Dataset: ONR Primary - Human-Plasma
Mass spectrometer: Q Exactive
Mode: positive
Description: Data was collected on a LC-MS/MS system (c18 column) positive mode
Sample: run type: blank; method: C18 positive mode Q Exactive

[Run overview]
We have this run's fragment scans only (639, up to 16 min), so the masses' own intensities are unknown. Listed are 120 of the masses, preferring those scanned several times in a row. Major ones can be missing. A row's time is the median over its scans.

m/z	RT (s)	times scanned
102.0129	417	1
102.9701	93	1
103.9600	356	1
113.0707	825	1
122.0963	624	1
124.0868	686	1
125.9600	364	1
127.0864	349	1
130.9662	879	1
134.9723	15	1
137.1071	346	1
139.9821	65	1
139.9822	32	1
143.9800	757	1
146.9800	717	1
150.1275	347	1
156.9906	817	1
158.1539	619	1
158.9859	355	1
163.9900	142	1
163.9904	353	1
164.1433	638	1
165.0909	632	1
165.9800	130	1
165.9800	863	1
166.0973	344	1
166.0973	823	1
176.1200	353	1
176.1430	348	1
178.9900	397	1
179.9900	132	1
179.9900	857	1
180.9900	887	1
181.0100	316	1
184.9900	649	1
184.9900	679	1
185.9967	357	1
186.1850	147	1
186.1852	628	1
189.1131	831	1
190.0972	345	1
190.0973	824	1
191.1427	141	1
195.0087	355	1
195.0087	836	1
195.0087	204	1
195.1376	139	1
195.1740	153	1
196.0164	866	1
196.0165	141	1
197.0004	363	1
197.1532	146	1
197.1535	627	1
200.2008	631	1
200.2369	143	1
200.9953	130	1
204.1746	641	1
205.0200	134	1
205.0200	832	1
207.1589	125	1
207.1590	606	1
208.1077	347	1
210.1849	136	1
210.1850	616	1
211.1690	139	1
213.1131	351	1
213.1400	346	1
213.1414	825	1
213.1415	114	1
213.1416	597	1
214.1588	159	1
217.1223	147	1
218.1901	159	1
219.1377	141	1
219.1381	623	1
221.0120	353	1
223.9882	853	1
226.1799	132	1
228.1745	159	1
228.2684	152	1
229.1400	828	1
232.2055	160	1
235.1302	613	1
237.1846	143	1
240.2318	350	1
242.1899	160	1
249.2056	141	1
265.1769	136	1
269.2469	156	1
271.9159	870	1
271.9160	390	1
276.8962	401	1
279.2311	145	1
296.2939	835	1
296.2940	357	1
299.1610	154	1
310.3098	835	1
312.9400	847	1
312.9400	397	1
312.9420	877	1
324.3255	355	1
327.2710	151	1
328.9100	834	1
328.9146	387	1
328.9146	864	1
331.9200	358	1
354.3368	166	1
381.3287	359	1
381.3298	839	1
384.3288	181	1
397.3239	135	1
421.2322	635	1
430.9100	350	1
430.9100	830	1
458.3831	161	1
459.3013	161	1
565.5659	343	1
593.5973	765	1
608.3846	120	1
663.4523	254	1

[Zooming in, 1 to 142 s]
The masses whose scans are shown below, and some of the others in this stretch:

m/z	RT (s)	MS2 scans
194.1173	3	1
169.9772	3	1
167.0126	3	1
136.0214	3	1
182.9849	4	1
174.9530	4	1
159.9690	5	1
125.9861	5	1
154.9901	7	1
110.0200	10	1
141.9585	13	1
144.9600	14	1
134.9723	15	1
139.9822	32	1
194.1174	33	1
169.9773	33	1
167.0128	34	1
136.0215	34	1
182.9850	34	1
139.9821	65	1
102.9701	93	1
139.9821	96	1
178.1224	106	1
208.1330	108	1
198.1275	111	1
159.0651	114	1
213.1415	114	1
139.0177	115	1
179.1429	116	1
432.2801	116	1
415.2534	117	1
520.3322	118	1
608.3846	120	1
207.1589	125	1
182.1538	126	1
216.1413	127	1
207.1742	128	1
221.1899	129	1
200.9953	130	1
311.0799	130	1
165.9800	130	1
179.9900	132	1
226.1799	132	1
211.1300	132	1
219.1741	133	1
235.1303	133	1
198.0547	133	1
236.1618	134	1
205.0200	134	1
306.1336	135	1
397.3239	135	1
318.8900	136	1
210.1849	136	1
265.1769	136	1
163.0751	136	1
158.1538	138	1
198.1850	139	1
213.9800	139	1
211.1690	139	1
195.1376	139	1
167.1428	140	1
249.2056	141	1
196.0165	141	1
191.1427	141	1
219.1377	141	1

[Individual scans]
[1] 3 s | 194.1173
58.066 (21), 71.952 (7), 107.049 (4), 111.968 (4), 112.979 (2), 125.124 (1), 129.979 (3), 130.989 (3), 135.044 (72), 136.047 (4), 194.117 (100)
[M]+ of C11H16NO2; a weak lead is (4-carboxyphenyl)methyl-trimethylazanium, C[N+](C)(C)Cc1ccc(C(=O)O)cc1 or something close to it. Confidence 0.52.
Candidates for C11H16NO2 [M]+, with the chance of each: (4-carboxyphenyl)methyl-trimethylazanium, C[N+](C)(C)Cc1ccc(C(=O)O)cc1: 35% | (3-carboxyphenyl)methyl-trimethylazanium, C[N+](C)(C)Cc1cccc(C(=O)O)c1: 6% | not listed: 59%
Annotated peaks: 58.066 = C3H8N+ | 107.049 = C7H7O+ (C4H9NO lost) | 135.044 = C8H7O2+ (C3H9N lost) | 194.117 = C11H16NO2+ (precursor)

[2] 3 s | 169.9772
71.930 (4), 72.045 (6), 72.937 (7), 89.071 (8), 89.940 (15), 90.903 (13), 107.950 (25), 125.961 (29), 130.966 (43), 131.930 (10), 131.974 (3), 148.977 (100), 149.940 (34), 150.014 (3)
Likely inorganic or metal-containing ion. Confidence 0.80.

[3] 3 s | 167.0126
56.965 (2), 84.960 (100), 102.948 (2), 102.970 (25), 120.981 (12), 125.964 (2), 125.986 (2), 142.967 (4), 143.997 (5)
Likely inorganic or metal-containing ion. Confidence 0.80.

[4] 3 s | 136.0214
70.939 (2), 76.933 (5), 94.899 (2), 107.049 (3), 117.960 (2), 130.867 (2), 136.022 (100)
Likely inorganic or metal-containing ion. Confidence 0.80.

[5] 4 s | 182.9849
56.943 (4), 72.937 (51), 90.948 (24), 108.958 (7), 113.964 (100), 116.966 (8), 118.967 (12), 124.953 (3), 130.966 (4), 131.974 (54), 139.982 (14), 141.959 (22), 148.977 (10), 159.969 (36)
Likely inorganic or metal-containing ion. Confidence 0.80.

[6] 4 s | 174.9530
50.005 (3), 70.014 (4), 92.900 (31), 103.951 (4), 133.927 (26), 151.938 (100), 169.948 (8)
Likely inorganic or metal-containing ion. Confidence 0.80.

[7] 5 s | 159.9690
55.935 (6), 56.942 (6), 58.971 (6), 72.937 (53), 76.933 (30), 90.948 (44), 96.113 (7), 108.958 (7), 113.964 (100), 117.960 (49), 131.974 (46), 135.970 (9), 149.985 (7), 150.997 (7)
Likely inorganic or metal-containing ion. Confidence 0.80.

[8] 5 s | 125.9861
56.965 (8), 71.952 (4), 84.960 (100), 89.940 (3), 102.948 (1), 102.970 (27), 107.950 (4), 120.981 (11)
Probably not a sample metabolite as such: calcium adduct ion, CaC3H4NO2+. Confidence 0.65.

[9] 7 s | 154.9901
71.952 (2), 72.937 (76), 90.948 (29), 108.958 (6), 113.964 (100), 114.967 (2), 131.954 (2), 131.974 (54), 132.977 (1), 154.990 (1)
Likely inorganic or metal-containing ion. Confidence 0.80.

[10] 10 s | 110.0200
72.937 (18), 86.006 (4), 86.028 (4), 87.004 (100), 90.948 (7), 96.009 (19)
Likely inorganic or metal-containing ion. Confidence 0.92.

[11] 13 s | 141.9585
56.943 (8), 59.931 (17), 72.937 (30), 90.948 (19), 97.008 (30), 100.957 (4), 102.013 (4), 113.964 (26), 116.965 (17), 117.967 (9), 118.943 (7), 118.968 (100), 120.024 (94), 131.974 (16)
Likely inorganic or metal-containing ion. Confidence 0.80.

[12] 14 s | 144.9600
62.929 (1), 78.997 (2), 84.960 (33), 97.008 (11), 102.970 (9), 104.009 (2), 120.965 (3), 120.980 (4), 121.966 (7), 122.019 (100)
Likely inorganic or metal-containing ion. Confidence 0.80.

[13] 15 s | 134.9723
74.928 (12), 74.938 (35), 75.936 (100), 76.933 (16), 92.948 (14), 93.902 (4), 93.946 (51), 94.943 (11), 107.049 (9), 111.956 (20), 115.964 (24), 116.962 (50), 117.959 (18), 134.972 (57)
Likely inorganic or metal-containing ion. Confidence 0.80.

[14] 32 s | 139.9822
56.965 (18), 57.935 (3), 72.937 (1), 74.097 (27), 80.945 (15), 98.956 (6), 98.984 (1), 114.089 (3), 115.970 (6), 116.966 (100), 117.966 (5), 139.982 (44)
Likely inorganic or metal-containing ion. Confidence 0.80.

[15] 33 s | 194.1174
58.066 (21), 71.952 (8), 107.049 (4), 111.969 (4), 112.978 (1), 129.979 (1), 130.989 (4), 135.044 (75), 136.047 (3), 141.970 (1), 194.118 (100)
[M]+ of C11H16NO2; a weak lead is (4-carboxyphenyl)methyl-trimethylazanium, C[N+](C)(C)Cc1ccc(C(=O)O)cc1 or something close to it. Confidence 0.52.
Candidates for C11H16NO2 [M]+, with the chance of each: (4-carboxyphenyl)methyl-trimethylazanium, C[N+](C)(C)Cc1ccc(C(=O)O)cc1: 35% | (3-carboxyphenyl)methyl-trimethylazanium, C[N+](C)(C)Cc1cccc(C(=O)O)c1: 6% | not listed: 59%
Annotated peaks: 58.066 = C3H8N+ | 107.049 = C7H7O+ (C4H9NO lost) | 135.044 = C8H7O2+ (C3H9N lost) | 194.118 = C11H16NO2+ (precursor)

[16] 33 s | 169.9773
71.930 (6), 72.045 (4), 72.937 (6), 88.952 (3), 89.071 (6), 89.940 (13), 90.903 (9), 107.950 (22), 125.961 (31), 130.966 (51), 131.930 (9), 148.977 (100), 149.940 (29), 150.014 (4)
Likely inorganic or metal-containing ion. Confidence 0.80.

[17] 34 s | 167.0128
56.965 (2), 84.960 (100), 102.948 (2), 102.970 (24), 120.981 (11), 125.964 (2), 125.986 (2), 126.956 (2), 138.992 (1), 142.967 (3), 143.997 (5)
Likely inorganic or metal-containing ion. Confidence 0.80.

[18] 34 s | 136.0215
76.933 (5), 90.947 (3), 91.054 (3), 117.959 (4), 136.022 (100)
Best ion formula, uncertain: C7H6NS+.

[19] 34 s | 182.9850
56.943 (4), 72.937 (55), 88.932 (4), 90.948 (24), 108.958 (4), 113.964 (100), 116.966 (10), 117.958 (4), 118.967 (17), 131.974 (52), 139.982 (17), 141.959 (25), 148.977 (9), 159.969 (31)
Likely inorganic or metal-containing ion. Confidence 0.80.

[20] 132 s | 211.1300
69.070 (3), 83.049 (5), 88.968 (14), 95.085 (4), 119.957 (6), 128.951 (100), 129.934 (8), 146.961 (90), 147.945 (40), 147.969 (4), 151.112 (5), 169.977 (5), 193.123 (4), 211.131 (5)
Likely inorganic or metal-containing ion. Confidence 0.80.

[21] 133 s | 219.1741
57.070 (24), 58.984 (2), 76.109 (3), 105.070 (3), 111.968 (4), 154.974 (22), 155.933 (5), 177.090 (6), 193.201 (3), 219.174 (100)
Likely formula C15H22O ([M+H]+, ion C15H23O+).

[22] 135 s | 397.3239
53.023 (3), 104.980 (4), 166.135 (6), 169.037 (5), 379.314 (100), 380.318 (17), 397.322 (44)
Tentative formulas, best first: C23H45N2OS+ 0.21. Precursor loses H2O to 379.314.

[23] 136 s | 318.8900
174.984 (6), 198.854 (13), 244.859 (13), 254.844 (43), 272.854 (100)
Likely inorganic or metal-containing ion. Confidence 0.80.

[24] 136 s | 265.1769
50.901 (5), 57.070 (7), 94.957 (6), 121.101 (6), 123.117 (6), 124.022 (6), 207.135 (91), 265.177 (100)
Ion formula C14H26NaO3+; adduct and structure open. Confidence 0.95.
Annotated peaks: 57.070 = C4H9+ | 121.101 = C9H13+ | 123.117 = C9H15+ | 207.135 = C11H20NaO2+ (C3H6O lost) | 265.177 = C14H26NaO3+ (precursor)

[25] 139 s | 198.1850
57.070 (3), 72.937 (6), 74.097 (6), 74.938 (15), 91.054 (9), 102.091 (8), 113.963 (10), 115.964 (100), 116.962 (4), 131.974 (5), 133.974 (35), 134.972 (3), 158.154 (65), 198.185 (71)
Best ion formula, uncertain: C12H24NO+. This scan alone may not settle the call. Some main peaks are unassigned, so the spectrum may be mixed.

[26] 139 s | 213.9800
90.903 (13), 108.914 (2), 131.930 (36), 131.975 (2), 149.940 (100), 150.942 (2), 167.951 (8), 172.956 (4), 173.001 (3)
Likely inorganic or metal-containing ion. Confidence 0.80.

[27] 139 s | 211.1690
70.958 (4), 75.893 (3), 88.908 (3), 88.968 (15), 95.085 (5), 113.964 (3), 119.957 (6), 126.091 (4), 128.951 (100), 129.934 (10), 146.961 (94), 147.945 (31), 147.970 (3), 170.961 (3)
Ion formula C13H23O2+; adduct and structure open. This scan alone may not settle the call. Some main peaks are unassigned, so the spectrum may be mixed.

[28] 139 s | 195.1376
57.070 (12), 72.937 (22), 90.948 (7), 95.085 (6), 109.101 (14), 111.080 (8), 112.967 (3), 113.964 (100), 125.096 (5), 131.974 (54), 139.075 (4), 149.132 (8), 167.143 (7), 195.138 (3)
Likely formula C12H18O2 ([M+H]+, ion C12H19O2+). Some main peaks are unassigned, so the spectrum may be mixed.

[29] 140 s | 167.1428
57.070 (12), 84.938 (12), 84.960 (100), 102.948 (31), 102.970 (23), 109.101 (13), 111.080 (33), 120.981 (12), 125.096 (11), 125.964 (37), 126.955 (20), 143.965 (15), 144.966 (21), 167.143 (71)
Likely inorganic or metal-containing ion. Confidence 0.80.

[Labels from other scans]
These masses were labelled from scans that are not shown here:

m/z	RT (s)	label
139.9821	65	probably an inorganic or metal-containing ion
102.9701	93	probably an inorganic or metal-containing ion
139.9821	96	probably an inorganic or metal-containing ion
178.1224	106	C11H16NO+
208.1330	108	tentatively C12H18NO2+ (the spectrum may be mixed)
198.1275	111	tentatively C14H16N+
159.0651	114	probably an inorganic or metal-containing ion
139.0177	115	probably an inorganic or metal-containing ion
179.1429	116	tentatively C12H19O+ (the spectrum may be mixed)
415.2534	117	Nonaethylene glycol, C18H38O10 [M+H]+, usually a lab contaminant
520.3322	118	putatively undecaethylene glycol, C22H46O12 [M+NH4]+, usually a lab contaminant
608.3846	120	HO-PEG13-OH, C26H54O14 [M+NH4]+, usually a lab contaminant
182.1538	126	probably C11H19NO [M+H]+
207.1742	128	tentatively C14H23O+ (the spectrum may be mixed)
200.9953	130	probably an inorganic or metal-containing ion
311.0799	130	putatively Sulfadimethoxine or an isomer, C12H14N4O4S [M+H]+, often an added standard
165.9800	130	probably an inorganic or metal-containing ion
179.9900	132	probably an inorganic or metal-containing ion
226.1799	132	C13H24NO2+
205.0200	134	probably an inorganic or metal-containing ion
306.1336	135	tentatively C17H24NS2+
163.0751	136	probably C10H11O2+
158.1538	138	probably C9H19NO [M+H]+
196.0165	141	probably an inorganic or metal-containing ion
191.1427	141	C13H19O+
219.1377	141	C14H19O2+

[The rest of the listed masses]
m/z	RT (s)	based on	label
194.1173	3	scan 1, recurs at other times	tentatively (4-carboxyphenyl)methyl-trimethylazanium or an isomer, C11H16NO2 [M]+, usually a lab contaminant (perhaps background, or a peak's tail)
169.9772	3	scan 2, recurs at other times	probably an inorganic or metal-containing ion (perhaps background, or a peak's tail)
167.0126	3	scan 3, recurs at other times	probably an inorganic or metal-containing ion (perhaps background, or a peak's tail)
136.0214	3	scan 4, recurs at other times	probably an inorganic or metal-containing ion (perhaps background, or a peak's tail)
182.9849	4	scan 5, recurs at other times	probably an inorganic or metal-containing ion (perhaps background, or a peak's tail)
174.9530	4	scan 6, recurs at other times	probably an inorganic or metal-containing ion (perhaps background, or a peak's tail)
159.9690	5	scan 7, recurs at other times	probably an inorganic or metal-containing ion (perhaps background, or a peak's tail)
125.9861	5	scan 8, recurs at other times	probably a calcium adduct ion (perhaps background, or a peak's tail)
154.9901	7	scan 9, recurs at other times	probably an inorganic or metal-containing ion (perhaps background, or a peak's tail)
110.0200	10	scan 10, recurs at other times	probably an inorganic or metal-containing ion (perhaps background, or a peak's tail)
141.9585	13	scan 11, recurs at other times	probably an inorganic or metal-containing ion (perhaps background, or a peak's tail)
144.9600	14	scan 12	probably an inorganic or metal-containing ion
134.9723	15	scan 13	probably an inorganic or metal-containing ion
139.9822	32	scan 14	probably an inorganic or metal-containing ion
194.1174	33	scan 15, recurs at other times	tentatively (4-carboxyphenyl)methyl-trimethylazanium or an isomer, C11H16NO2 [M]+, usually a lab contaminant (perhaps background, or a peak's tail)
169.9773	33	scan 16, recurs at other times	probably an inorganic or metal-containing ion (perhaps background, or a peak's tail)
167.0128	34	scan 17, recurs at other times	probably an inorganic or metal-containing ion (perhaps background, or a peak's tail)
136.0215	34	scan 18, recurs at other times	tentatively C7H6NS+ (perhaps background, or a peak's tail)
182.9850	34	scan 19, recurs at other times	probably an inorganic or metal-containing ion (perhaps background, or a peak's tail)
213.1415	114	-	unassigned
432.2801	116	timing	probably [M+NH4]+ of the molecule that gives 415.2534 (Nonaethylene glycol), usually a lab contaminant
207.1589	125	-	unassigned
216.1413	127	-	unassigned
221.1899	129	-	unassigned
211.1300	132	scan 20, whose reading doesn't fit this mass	unassigned
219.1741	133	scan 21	probably C15H22O [M+H]+
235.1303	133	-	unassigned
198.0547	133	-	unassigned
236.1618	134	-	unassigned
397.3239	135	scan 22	unassigned
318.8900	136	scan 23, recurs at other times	probably an inorganic or metal-containing ion (perhaps background, or a peak's tail)
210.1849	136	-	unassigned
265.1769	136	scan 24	C14H26NaO3+
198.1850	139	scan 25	tentatively C12H24NO+ (the spectrum may be mixed)
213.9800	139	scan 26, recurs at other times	probably an inorganic or metal-containing ion (perhaps background, or a peak's tail)
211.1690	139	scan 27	probably C13H23O2+ (the spectrum may be mixed)
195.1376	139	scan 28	probably C12H18O2 [M+H]+ (the spectrum may be mixed)
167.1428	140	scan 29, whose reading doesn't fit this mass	unassigned
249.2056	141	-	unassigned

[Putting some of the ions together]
- At 117 s, 2 masses probably come from one molecule, Nonaethylene glycol (C18H38O10), usually a lab contaminant: 415.2534 [M+H]+ and 432.2801 [M+NH4]+.